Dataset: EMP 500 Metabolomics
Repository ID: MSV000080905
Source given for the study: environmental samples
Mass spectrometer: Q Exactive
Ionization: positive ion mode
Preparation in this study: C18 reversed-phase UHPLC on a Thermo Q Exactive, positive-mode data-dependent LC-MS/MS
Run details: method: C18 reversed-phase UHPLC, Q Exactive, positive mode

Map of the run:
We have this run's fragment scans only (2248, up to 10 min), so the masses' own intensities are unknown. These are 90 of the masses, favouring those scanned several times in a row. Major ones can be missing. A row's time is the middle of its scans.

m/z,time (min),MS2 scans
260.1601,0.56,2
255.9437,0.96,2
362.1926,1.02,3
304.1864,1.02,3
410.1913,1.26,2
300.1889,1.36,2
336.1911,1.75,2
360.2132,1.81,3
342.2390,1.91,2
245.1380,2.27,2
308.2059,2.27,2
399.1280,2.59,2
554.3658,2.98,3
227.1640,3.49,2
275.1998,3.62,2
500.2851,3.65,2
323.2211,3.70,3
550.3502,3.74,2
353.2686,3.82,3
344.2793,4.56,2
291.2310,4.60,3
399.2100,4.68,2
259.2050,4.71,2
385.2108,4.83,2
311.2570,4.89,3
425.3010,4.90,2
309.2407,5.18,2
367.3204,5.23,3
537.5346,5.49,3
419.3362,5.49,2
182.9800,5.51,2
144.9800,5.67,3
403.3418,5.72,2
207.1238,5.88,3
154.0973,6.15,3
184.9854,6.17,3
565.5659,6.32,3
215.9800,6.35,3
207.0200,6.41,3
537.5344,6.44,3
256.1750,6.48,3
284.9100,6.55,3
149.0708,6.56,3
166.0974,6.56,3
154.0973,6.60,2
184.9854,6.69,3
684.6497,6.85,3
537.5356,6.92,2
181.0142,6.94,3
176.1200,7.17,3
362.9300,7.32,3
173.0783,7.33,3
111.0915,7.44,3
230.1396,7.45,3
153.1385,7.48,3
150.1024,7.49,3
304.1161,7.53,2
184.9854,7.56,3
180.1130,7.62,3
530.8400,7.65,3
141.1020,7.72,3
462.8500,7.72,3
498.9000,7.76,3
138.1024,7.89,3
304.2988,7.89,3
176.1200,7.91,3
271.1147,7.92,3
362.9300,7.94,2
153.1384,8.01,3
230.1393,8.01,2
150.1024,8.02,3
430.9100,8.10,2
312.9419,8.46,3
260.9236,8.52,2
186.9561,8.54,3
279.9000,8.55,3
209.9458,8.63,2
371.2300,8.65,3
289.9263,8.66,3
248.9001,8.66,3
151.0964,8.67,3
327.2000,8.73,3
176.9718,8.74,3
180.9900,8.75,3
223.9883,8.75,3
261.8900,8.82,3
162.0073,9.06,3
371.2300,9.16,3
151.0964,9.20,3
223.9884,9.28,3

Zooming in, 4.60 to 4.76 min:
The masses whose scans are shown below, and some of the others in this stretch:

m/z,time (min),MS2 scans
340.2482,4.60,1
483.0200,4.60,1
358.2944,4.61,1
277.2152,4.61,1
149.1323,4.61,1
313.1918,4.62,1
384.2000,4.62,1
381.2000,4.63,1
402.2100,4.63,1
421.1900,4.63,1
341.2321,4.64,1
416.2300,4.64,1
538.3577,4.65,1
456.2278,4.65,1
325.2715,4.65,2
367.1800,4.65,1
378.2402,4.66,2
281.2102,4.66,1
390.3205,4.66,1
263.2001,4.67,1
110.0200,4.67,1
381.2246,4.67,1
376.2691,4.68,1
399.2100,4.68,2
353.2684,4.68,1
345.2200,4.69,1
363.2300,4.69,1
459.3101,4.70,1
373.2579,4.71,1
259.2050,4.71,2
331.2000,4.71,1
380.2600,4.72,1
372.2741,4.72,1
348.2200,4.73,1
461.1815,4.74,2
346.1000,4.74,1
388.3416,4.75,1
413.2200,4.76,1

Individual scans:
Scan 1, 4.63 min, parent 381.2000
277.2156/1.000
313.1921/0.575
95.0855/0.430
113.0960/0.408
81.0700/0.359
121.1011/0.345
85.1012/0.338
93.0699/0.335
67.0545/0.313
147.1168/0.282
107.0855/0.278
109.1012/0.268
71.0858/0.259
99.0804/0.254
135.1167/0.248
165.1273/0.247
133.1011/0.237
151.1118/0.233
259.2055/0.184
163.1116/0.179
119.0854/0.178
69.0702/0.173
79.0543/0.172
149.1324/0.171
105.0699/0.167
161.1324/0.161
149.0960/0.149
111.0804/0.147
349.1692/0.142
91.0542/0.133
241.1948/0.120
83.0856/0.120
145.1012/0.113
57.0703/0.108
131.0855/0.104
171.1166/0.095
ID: Tentative formulas, best first: C19H29N2O6+ 0.13. Low-mass fragments fit 171.1166 C13H15+, 161.1324 C12H17+, 151.1118 C10H15O+, 149.1324 C11H17+, 147.1168 C11H15+, 145.1012 C11H13+, 135.1167 C10H15+, 133.1011 C10H13+, 131.0855 C10H11+, 121.1011 C9H13+, 119.0854 C9H11+, 109.1012 C8H13+, 107.0855 C8H11+, 105.0699 C8H9+, 95.0855 C7H11+, 93.0699 C7H9+, 91.0542 C7H7+, 85.1012 C6H13+, 83.0856 C6H11+, 81.0700 C6H9+, 79.0543 C6H7+, 71.0858 C5H11+, 69.0702 C5H9+, 67.0545 C5H7+, 57.0703 C4H9+.

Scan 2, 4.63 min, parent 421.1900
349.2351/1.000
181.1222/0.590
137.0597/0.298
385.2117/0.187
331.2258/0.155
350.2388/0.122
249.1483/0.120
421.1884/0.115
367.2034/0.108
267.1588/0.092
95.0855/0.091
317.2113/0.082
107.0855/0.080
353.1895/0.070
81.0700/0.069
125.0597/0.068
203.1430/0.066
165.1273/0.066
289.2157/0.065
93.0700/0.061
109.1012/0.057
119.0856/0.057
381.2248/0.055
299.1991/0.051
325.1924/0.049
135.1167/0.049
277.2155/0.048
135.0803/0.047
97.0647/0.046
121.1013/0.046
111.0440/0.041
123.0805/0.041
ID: Low-mass fragments fit 125.0597 C7H9O2+, 119.0856 C9H11+, 109.1012 C8H13+, 107.0855 C8H11+, 95.0855 C7H11+, 93.0700 C7H9+, 81.0700 C6H9+.

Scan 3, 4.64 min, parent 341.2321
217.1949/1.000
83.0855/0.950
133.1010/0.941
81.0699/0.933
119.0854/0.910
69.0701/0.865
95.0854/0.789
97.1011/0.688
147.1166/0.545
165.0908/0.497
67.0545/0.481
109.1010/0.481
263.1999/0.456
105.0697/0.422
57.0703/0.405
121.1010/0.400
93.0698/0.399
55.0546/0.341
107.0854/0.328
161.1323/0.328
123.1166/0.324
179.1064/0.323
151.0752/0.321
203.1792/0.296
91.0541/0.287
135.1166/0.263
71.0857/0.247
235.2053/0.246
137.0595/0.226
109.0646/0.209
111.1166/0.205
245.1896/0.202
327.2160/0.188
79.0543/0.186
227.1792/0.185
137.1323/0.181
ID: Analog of Acaranoic acid (CCCCCCCCCCC1CC(C(=O)O)C(C)C(=O)O1); mass difference +42.0106, +C2H2O. 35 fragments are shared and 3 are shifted. Ion C19H33O5+, neutral C19H32O5. Likely change: an acetyl group added. The formula is firmer than the structure.
Annotated peaks:
55.0546: C4H7+
57.0703: C4H9+
67.0545: C5H7+
69.0701: C5H9+
71.0857: C5H11+
79.0543: C6H7+
81.0699: C6H9+
83.0855: C6H11+
91.0541: C7H7+
93.0698: C7H9+
95.0854: C7H11+
97.1011: C7H13+
105.0697: C8H9+
107.0854: C8H11+
109.0646: C7H9O+
109.1010: C8H13+
111.1166: C8H15+
119.0854: C9H11+
121.1010: C9H13+
123.1166: C9H15+
133.1010: C10H13+
135.1166: C10H15+
137.0595: C8H9O2+
137.1323: C10H17+
147.1166: C11H15+
151.0752: C9H11O2+
161.1323: C12H17+
165.0908: C10H13O2+
179.1064: C11H15O2+
217.1949: C16H25+
235.2053: C16H27O+
245.1896: C17H25O+
263.1999: C17H27O2+

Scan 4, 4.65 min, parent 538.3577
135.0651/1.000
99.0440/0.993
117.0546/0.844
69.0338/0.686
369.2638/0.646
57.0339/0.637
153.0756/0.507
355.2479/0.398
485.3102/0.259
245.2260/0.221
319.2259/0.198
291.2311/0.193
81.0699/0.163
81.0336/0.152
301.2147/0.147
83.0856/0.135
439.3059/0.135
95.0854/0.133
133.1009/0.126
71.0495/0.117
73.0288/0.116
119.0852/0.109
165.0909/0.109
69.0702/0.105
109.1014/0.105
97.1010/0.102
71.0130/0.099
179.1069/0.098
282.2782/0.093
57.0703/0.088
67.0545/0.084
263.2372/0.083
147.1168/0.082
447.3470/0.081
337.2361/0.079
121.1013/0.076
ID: Tentative composition C26H52NO10+. Another ion of the same compound would help confirm this.
Annotated peaks:
57.0339: C3H5O+
57.0703: C4H9+
67.0545: C5H7+
69.0338: C4H5O+
69.0702: C5H9+
71.0130: C3H3O2+
71.0495: C4H7O+
73.0288: C3H5O2+
81.0336: C5H5O+
81.0699: C6H9+
83.0856: C6H11+
95.0854: C7H11+
97.1010: C7H13+
99.0440: C5H7O2+
109.1014: C8H13+
117.0546: C5H9O3+
119.0852: C9H11+
121.1013: C9H13+
133.1009: C10H13+
135.0651: C5H11O4+
147.1168: C11H15+
153.0756: C5H13O5+
165.0909: C10H13O2+
179.1069: C11H15O2+
245.2260: C18H29+
263.2372: C18H31O+
282.2782: C18H36NO+
291.2311: C19H31O2+
439.3059: C25H43O6+
485.3102: C26H45O8+

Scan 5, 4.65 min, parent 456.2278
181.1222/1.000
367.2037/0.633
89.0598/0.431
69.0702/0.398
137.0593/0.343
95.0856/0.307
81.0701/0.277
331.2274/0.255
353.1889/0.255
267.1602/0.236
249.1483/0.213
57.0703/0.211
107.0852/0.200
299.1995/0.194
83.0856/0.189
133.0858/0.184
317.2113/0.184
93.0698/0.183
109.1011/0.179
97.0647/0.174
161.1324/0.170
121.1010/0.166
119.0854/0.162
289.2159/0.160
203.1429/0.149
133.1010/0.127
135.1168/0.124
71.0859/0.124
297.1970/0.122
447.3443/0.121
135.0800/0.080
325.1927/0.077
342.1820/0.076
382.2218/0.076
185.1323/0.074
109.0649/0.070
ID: Low-mass fragments fit 161.1324 C12H17+, 135.1168 C10H15+, 133.1010 C10H13+, 121.1010 C9H13+, 119.0854 C9H11+, 109.1011 C8H13+, 109.0649 C7H9O+, 107.0852 C8H11+, 95.0856 C7H11+, 93.0698 C7H9+, 89.0598 C4H9O2+, 83.0856 C6H11+, 81.0701 C6H9+, 71.0859 C5H11+, 69.0702 C5H9+, 57.0703 C4H9+. Commonly read as 89.0598 (polyethylene glycol unit), though other structures fit.

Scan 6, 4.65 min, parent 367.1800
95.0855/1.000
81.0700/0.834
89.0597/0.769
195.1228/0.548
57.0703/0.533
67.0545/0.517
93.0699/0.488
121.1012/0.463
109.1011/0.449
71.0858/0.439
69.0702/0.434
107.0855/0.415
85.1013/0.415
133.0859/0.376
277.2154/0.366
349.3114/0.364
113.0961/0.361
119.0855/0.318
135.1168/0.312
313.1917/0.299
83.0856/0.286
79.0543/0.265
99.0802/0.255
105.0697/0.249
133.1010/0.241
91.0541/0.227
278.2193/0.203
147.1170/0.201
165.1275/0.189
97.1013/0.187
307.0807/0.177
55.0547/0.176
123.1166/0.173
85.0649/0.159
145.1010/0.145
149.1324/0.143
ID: Low-mass fragments fit 165.1275 C11H17O+, 149.1324 C11H17+, 147.1170 C11H15+, 145.1010 C11H13+, 135.1168 C10H15+, 133.1010 C10H13+, 133.0859 C6H13O3+, 123.1166 C9H15+, 121.1012 C9H13+, 119.0855 C9H11+, 113.0961 C7H13O+, 109.1011 C8H13+, 107.0855 C8H11+, 105.0697 C8H9+, 97.1013 C7H13+, 95.0855 C7H11+, 93.0699 C7H9+, 91.0541 C7H7+, 89.0597 C4H9O2+, 85.1013 C6H13+, 85.0649 C5H9O+, 83.0856 C6H11+, 81.0700 C6H9+, 79.0543 C6H7+, 71.0858 C5H11+, 69.0702 C5H9+, 67.0545 C5H7+, 57.0703 C4H9+, 55.0547 C4H7+. Commonly read as 133.0859 (polyethylene glycol unit), 91.0541 (benzyl or tropylium), 89.0597 (polyethylene glycol unit), though other structures fit.

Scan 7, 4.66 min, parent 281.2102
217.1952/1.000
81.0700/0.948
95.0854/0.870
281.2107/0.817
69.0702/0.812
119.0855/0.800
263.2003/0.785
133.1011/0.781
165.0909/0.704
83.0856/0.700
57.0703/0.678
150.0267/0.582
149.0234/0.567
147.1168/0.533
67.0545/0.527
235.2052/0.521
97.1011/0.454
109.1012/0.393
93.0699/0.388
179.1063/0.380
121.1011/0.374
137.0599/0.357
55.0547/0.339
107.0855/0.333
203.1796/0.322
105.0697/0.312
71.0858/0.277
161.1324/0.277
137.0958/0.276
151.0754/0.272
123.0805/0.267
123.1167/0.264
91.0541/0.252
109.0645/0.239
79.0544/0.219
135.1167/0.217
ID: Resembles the [M+H]+ spectrum of Acaranoic acid (CCCCCCCCCCC1CC(C(=O)O)C(C)C(=O)O1, m/z 299.2217); the precursor differs by -H2O. 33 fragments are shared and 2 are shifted. That gives C17H29O3+. Likely change: water lost: an anhydro form, or an in-source dehydration ion of the same compound. The link is tentative.
Annotated peaks:
55.0547: C4H7+
57.0703: C4H9+
67.0545: C5H7+
69.0702: C5H9+
71.0858: C5H11+
79.0544: C6H7+
81.0700: C6H9+
83.0856: C6H11+
91.0541: C7H7+
93.0699: C7H9+
95.0854: C7H11+
97.1011: C7H13+
105.0697: C8H9+
107.0855: C8H11+
109.0645: C7H9O+
109.1012: C8H13+
119.0855: C9H11+
121.1011: C9H13+
123.0805: C8H11O+
123.1167: C9H15+
133.1011: C10H13+
135.1167: C10H15+
137.0599: C8H9O2+
137.0958: C9H13O+
147.1168: C11H15+
151.0754: C9H11O2+
161.1324: C12H17+
165.0909: C10H13O2+
179.1063: C11H15O2+
217.1952: C16H25+
235.2052: C16H27O+
263.2003: C17H27O2+
281.2107: C17H29O3+ (precursor)

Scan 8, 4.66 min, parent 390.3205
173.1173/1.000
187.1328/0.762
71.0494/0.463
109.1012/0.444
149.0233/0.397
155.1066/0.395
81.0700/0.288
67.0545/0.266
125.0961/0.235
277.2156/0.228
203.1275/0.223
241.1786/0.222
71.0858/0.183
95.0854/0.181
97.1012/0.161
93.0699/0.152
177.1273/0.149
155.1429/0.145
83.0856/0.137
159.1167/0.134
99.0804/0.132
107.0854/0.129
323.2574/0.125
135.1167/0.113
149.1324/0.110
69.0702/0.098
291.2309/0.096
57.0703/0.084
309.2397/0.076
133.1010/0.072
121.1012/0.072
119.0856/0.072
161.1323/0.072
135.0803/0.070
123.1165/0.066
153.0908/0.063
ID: Ion C21H44NO5+, likely [M+NH4]+ of C21H40O5; structure open. Class: Fatty Acyls.
Annotated peaks:
57.0703: C4H9+
67.0545: C5H7+
69.0702: C5H9+
71.0494: C4H7O+
71.0858: C5H11+
81.0700: C6H9+
83.0856: C6H11+
93.0699: C7H9+
95.0854: C7H11+
97.1012: C7H13+
99.0804: C6H11O+
107.0854: C8H11+
109.1012: C8H13+
119.0856: C9H11+
121.1012: C9H13+
123.1165: C9H15+
125.0961: C8H13O+
133.1010: C10H13+
135.0803: C9H11O+
135.1167: C10H15+
149.1324: C11H17+
153.0908: C9H13O2+
155.1066: C9H15O2+
155.1429: C10H19O+
159.1167: C12H15+
161.1323: C12H17+
173.1173: C9H17O3+
177.1273: C12H17O+
187.1328: C10H19O3+
203.1275: C10H19O4+
277.2156: C18H29O2+
291.2309: C19H31O2+
323.2574: C20H35O3+

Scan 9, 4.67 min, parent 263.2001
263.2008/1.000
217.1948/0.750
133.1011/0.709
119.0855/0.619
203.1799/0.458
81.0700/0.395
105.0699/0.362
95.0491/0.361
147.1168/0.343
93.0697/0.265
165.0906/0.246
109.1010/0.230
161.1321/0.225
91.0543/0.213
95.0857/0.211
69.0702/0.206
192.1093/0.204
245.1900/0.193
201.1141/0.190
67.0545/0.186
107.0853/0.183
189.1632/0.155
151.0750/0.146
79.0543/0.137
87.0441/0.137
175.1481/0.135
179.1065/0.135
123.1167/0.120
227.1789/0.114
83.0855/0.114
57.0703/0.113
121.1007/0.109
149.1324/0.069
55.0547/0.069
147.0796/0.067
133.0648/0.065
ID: Ion formula C17H27O2+; adduct and structure open.
Annotated peaks:
55.0547: C4H7+
57.0703: C4H9+
67.0545: C5H7+
69.0702: C5H9+
79.0543: C6H7+
81.0700: C6H9+
83.0855: C6H11+
87.0441: C4H7O2+
91.0543: C7H7+
93.0697: C7H9+
95.0491: C6H7O+
95.0857: C7H11+
105.0699: C8H9+
107.0853: C8H11+
109.1010: C8H13+
119.0855: C9H11+
121.1007: C9H13+
123.1167: C9H15+
133.0648: C9H9O+
133.1011: C10H13+
147.0796: C10H11O+
147.1168: C11H15+
149.1324: C11H17+
151.0750: C9H11O2+
161.1321: C12H17+
165.0906: C10H13O2+
175.1481: C13H19+
179.1065: C11H15O2+
189.1632: C14H21+
203.1799: C15H23+
217.1948: C16H25+
227.1789: C17H23+
245.1900: C17H25O+
263.2008: C17H27O2+ (precursor)

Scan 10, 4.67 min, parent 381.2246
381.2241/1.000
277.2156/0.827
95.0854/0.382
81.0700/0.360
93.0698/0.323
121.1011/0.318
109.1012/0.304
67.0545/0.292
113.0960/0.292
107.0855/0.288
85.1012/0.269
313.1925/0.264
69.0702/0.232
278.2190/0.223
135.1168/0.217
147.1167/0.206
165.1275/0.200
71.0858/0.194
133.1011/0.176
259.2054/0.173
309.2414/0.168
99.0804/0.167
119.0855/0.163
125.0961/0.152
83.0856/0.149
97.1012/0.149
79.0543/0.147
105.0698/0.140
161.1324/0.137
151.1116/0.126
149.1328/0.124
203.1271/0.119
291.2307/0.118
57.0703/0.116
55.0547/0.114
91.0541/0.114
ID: Tentative formulas, best first: C21H33O6+ 0.16. Low-mass fragments fit 165.1275 C11H17O+, 161.1324 C12H17+, 149.1328 C11H17+, 147.1167 C11H15+, 135.1168 C10H15+, 133.1011 C10H13+, 125.0961 C8H13O+, 121.1011 C9H13+, 119.0855 C9H11+, 109.1012 C8H13+, 107.0855 C8H11+, 105.0698 C8H9+, 99.0804 C6H11O+, 97.1012 C7H13+, 95.0854 C7H11+, 93.0698 C7H9+, 91.0541 C7H7+, 85.1012 C6H13+, 83.0856 C6H11+, 81.0700 C6H9+, 79.0543 C6H7+, 71.0858 C5H11+, 69.0702 C5H9+, 67.0545 C5H7+, 57.0703 C4H9+, 55.0547 C4H7+.

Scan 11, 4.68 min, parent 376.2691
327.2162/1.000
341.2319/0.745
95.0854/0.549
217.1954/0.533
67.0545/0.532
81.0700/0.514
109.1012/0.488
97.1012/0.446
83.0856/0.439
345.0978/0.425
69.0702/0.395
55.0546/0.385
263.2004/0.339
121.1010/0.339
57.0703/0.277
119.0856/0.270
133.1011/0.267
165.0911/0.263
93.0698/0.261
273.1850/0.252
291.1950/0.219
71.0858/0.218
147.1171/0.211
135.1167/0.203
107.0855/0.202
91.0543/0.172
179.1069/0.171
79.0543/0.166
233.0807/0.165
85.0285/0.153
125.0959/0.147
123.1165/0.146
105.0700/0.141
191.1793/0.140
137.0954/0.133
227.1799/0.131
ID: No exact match. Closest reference: Isorangiformic acid, CCCCCCCCCCCCCCC(C(=O)O)C(CC(=O)O)C(=O)OC ([M+NH4]+ 404.3007), shifted by -28.0313 (-C2H4). (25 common, 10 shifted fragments) Formula C19H34O6, [M+NH4]+. Reads as C2H4 fewer (chain two carbons shorter). The link is tentative.
Annotated peaks:
55.0546: C4H7+
57.0703: C4H9+
67.0545: C5H7+
69.0702: C5H9+
71.0858: C5H11+
79.0543: C6H7+
81.0700: C6H9+
83.0856: C6H11+
91.0543: C7H7+
93.0698: C7H9+
95.0854: C7H11+
97.1012: C7H13+
105.0700: C8H9+
107.0855: C8H11+
109.1012: C8H13+
119.0856: C9H11+
121.1010: C9H13+
123.1165: C9H15+
133.1011: C10H13+
135.1167: C10H15+
147.1171: C11H15+
165.0911: C10H13O2+
179.1069: C11H15O2+
217.1954: C16H25+
227.1799: C17H23+
263.2004: C17H27O2+
273.1850: C18H25O2+
291.1950: C18H27O3+
327.2162: C18H31O5+
341.2319: C19H33O5+

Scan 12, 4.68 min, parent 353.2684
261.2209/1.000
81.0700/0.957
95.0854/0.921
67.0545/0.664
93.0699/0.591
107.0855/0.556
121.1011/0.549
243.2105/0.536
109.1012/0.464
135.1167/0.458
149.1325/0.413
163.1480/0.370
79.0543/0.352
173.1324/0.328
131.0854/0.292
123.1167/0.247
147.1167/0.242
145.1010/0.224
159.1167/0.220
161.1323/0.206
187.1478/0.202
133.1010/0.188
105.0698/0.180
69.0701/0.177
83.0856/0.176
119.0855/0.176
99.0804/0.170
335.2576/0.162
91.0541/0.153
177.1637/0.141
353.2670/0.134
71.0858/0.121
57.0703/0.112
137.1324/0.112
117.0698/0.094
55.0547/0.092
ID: Tentatively the lipid MG 18:3 (C21H36O4, [M+H]+).
Annotated peaks:
55.0547: C4H7+
57.0703: C4H9+
67.0545: C5H7+
69.0701: C5H9+
71.0858: C5H11+
79.0543: C6H7+
81.0700: C6H9+
83.0856: C6H11+
91.0541: C7H7+
93.0699: C7H9+
95.0854: C7H11+
99.0804: C6H11O+
105.0698: C8H9+
107.0855: C8H11+
109.1012: C8H13+
117.0698: C9H9+
119.0855: C9H11+
121.1011: C9H13+
123.1167: C9H15+
131.0854: C10H11+
133.1010: C10H13+
135.1167: C10H15+
137.1324: C10H17+
145.1010: C11H13+
147.1167: C11H15+
149.1325: C11H17+
159.1167: C12H15+
161.1323: C12H17+
163.1480: C12H19+
173.1324: C13H17+
177.1637: C13H21+
187.1478: C14H19+
243.2105: C18H27+
261.2209: C18H29O+
335.2576: C21H35O3+
353.2670: C21H37O4+ (precursor)

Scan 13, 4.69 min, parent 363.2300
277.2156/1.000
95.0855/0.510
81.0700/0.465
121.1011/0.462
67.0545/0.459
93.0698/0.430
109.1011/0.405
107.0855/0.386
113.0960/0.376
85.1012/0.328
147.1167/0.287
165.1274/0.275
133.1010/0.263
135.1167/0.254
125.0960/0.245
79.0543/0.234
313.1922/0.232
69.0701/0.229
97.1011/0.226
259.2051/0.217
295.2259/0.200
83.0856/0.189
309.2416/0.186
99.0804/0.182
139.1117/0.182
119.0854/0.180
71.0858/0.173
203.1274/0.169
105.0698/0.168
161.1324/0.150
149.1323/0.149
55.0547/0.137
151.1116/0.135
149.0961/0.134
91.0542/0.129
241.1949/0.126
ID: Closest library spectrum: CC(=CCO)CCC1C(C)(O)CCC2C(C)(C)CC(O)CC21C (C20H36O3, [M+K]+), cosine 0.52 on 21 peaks; too weak to name it. Tentative formulas, best first: C25H31O2+ 0.79; C18H36O5P+ 0.10. If C25H31O2+: assigned product ions: 259.2051 C18H27O+, 241.1949 C18H25+, 165.1274 C11H17O+, 161.1324 C12H17+, 151.1116 C10H15O+, 149.1323 C11H17+, 149.0961 C10H13O+, 147.1167 C11H15+, 139.1117 C9H15O+, 135.1167 C10H15+, 133.1010 C10H13+, 125.0960 C8H13O+, 121.1011 C9H13+, 119.0854 C9H11+, 113.0960 C7H13O+, 109.1011 C8H13+, 107.0855 C8H11+, 105.0698 C8H9+, 99.0804 C6H11O+, 97.1011 C7H13+, 95.0855 C7H11+, 93.0698 C7H9+, 91.0542 C7H7+, 85.1012 C6H13+, 83.0856 C6H11+, 81.0700 C6H9+, 79.0543 C6H7+, 71.0858 C5H11+, 69.0701 C5H9+, 67.0545 C5H7+, 55.0547 C4H7+.

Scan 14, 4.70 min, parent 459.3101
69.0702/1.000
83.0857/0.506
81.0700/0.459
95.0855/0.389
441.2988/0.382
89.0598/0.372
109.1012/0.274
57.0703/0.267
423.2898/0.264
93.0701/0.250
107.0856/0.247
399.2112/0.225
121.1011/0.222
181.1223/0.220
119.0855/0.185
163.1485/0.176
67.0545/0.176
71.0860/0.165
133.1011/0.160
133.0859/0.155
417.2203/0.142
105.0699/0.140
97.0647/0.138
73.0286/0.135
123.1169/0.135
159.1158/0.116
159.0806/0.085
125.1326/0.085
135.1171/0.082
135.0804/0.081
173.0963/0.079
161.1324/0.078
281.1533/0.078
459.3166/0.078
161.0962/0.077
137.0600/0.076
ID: Ion formula C28H43O5+; adduct and structure open.
Annotated peaks:
57.0703: C4H9+
67.0545: C5H7+
69.0702: C5H9+
71.0860: C5H11+
73.0286: C3H5O2+
81.0700: C6H9+
83.0857: C6H11+
93.0701: C7H9+
95.0855: C7H11+
97.0647: C6H9O+
105.0699: C8H9+
107.0856: C8H11+
109.1012: C8H13+
119.0855: C9H11+
121.1011: C9H13+
123.1169: C9H15+
125.1326: C9H17+
133.1011: C10H13+
135.0804: C9H11O+
135.1171: C10H15+
137.0600: C8H9O2+
159.0806: C11H11O+
161.0962: C11H13O+
161.1324: C12H17+
163.1485: C12H19+
173.0963: C12H13O+
181.1223: C11H17O2+
423.2898: C28H39O3+
441.2988: C28H41O4+

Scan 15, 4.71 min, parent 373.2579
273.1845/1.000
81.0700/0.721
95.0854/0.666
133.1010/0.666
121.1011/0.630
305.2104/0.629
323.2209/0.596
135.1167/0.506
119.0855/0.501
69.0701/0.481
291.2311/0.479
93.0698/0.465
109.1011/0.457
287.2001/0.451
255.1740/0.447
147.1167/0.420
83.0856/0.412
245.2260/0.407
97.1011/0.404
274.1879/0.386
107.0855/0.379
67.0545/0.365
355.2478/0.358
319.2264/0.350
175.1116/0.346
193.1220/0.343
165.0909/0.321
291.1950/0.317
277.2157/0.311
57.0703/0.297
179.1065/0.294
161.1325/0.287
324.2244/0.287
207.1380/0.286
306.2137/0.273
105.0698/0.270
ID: Tentative composition C20H37O6+.
Annotated peaks:
57.0703: C4H9+
67.0545: C5H7+
69.0701: C5H9+
81.0700: C6H9+
83.0856: C6H11+
93.0698: C7H9+
95.0854: C7H11+
97.1011: C7H13+
105.0698: C8H9+
107.0855: C8H11+
109.1011: C8H13+
119.0855: C9H11+
121.1011: C9H13+
133.1010: C10H13+
135.1167: C10H15+
147.1167: C11H15+
161.1325: C12H17+
165.0909: C10H13O2+
175.1116: C12H15O+
179.1065: C11H15O2+
193.1220: C12H17O2+
245.2260: C18H29+
255.1740: C18H23O+
273.1845: C18H25O2+
277.2157: C18H29O2+
287.2001: C19H27O2+
291.1950: C18H27O3+
291.2311: C19H31O2+
305.2104: C19H29O3+
319.2264: C20H31O3+
323.2209: C19H31O4+
355.2478: C20H35O5+

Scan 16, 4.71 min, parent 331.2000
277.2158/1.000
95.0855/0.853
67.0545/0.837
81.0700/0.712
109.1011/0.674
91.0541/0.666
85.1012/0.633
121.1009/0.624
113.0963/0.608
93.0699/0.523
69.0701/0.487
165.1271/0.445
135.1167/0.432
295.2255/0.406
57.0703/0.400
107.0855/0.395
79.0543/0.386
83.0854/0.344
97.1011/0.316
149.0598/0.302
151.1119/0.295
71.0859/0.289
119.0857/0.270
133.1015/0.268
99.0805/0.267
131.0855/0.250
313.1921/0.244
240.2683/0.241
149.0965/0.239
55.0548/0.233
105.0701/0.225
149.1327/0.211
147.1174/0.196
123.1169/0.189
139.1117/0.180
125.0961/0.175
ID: Low-mass fragments fit 151.1119 C10H15O+, 149.1327 C11H17+, 149.0965 C10H13O+, 147.1174 C11H15+, 135.1167 C10H15+, 133.1015 C10H13+, 131.0855 C10H11+, 125.0961 C8H13O+, 123.1169 C9H15+, 121.1009 C9H13+, 119.0857 C9H11+, 113.0963 C7H13O+, 109.1011 C8H13+, 107.0855 C8H11+, 105.0701 C8H9+, 99.0805 C6H11O+, 97.1011 C7H13+, 95.0855 C7H11+, 93.0699 C7H9+, 91.0541 C7H7+, 85.1012 C6H13+, 83.0854 C6H11+, 81.0700 C6H9+, 79.0543 C6H7+, 71.0859 C5H11+, 69.0701 C5H9+, 67.0545 C5H7+, 57.0703 C4H9+, 55.0548 C4H7+. Commonly read as 91.0541 (benzyl or tropylium), though other structures fit.

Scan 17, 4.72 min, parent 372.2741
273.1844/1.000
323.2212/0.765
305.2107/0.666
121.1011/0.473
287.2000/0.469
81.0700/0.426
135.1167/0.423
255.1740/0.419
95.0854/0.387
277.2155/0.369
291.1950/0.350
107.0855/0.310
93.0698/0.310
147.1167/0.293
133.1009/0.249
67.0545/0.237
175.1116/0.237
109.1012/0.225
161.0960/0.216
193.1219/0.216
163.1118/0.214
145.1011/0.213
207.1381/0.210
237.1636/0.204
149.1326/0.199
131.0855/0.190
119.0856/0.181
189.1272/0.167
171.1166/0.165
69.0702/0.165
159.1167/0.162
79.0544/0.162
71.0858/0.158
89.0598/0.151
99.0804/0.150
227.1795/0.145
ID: Ion C20H38NO5+, likely [M+NH4]+ of C20H34O5; structure open.
Annotated peaks:
67.0545: C5H7+
69.0702: C5H9+
71.0858: C5H11+
79.0544: C6H7+
81.0700: C6H9+
93.0698: C7H9+
95.0854: C7H11+
99.0804: C6H11O+
107.0855: C8H11+
109.1012: C8H13+
119.0856: C9H11+
121.1011: C9H13+
131.0855: C10H11+
133.1009: C10H13+
135.1167: C10H15+
145.1011: C11H13+
147.1167: C11H15+
149.1326: C11H17+
159.1167: C12H15+
161.0960: C11H13O+
163.1118: C11H15O+
171.1166: C13H15+
175.1116: C12H15O+
189.1272: C13H17O+
193.1219: C12H17O2+
227.1795: C17H23+
255.1740: C18H23O+
273.1844: C18H25O2+
277.2155: C18H29O2+
287.2000: C19H27O2+
291.1950: C18H27O3+
305.2107: C19H29O3+
323.2212: C19H31O4+

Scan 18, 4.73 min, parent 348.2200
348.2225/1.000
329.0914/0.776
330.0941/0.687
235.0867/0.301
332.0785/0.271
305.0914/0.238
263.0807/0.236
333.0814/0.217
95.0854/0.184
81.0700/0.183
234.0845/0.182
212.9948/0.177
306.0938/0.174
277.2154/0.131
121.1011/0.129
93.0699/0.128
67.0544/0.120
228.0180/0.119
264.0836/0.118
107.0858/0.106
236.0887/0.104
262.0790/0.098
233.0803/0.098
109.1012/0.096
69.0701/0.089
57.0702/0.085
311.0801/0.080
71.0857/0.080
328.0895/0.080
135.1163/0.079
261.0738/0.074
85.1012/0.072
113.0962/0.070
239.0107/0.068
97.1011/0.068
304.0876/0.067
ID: Low-mass fragments fit 135.1163 C10H15+, 121.1011 C9H13+, 113.0962 C7H13O+, 109.1012 C8H13+, 107.0858 C8H11+, 97.1011 C7H13+, 95.0854 C7H11+, 93.0699 C7H9+, 85.1012 C6H13+, 81.0700 C6H9+, 71.0857 C5H11+, 69.0701 C5H9+, 67.0544 C5H7+, 57.0702 C4H9+.

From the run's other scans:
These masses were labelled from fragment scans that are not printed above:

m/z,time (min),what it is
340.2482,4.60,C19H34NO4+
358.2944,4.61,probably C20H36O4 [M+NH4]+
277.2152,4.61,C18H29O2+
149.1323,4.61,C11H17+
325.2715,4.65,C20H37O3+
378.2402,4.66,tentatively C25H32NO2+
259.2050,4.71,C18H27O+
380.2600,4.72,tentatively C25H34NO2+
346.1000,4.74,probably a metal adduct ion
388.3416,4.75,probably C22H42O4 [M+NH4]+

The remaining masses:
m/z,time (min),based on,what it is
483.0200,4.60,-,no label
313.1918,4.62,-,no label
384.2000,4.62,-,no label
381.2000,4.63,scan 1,no label
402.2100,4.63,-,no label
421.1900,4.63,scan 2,no label
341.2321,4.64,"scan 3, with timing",probably [M+H-H2O]+ of the molecule that gives 376.2691 (C19H34O6)
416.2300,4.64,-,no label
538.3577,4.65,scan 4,tentatively C26H52NO10+
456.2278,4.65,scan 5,no label
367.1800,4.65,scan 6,no label
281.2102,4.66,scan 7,C17H29O3+
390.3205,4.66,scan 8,probably C21H40O5 [M+NH4]+
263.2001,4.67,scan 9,C17H27O2+
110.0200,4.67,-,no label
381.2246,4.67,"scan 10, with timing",probably [M+Na]+ of the molecule that gives 376.2691 (C19H34O6)
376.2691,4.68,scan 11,probably C19H34O6 [M+NH4]+
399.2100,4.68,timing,probably [M+2Na-H]+ of the molecule that gives 372.2741 (C20H34O5)
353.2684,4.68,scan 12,"tentatively MG 18:3, C21H36O4 [M+H]+"
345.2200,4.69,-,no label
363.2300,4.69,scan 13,no label
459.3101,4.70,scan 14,C28H43O5+
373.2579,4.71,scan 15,tentatively C20H37O6+
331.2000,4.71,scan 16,no label
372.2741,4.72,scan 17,probably C20H34O5 [M+NH4]+
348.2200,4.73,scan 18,no label
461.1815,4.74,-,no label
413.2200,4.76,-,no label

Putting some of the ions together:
- At 4.68 min, 3 masses probably come from one molecule, C19H34O6: 376.2691 [M+NH4]+, 381.2246 [M+Na]+ and 341.2321 [M+H-H2O]+.
- At 4.72 min, 2 masses probably come from one molecule, C20H34O5: 372.2741 [M+NH4]+ and 399.2100 [M+2Na-H]+.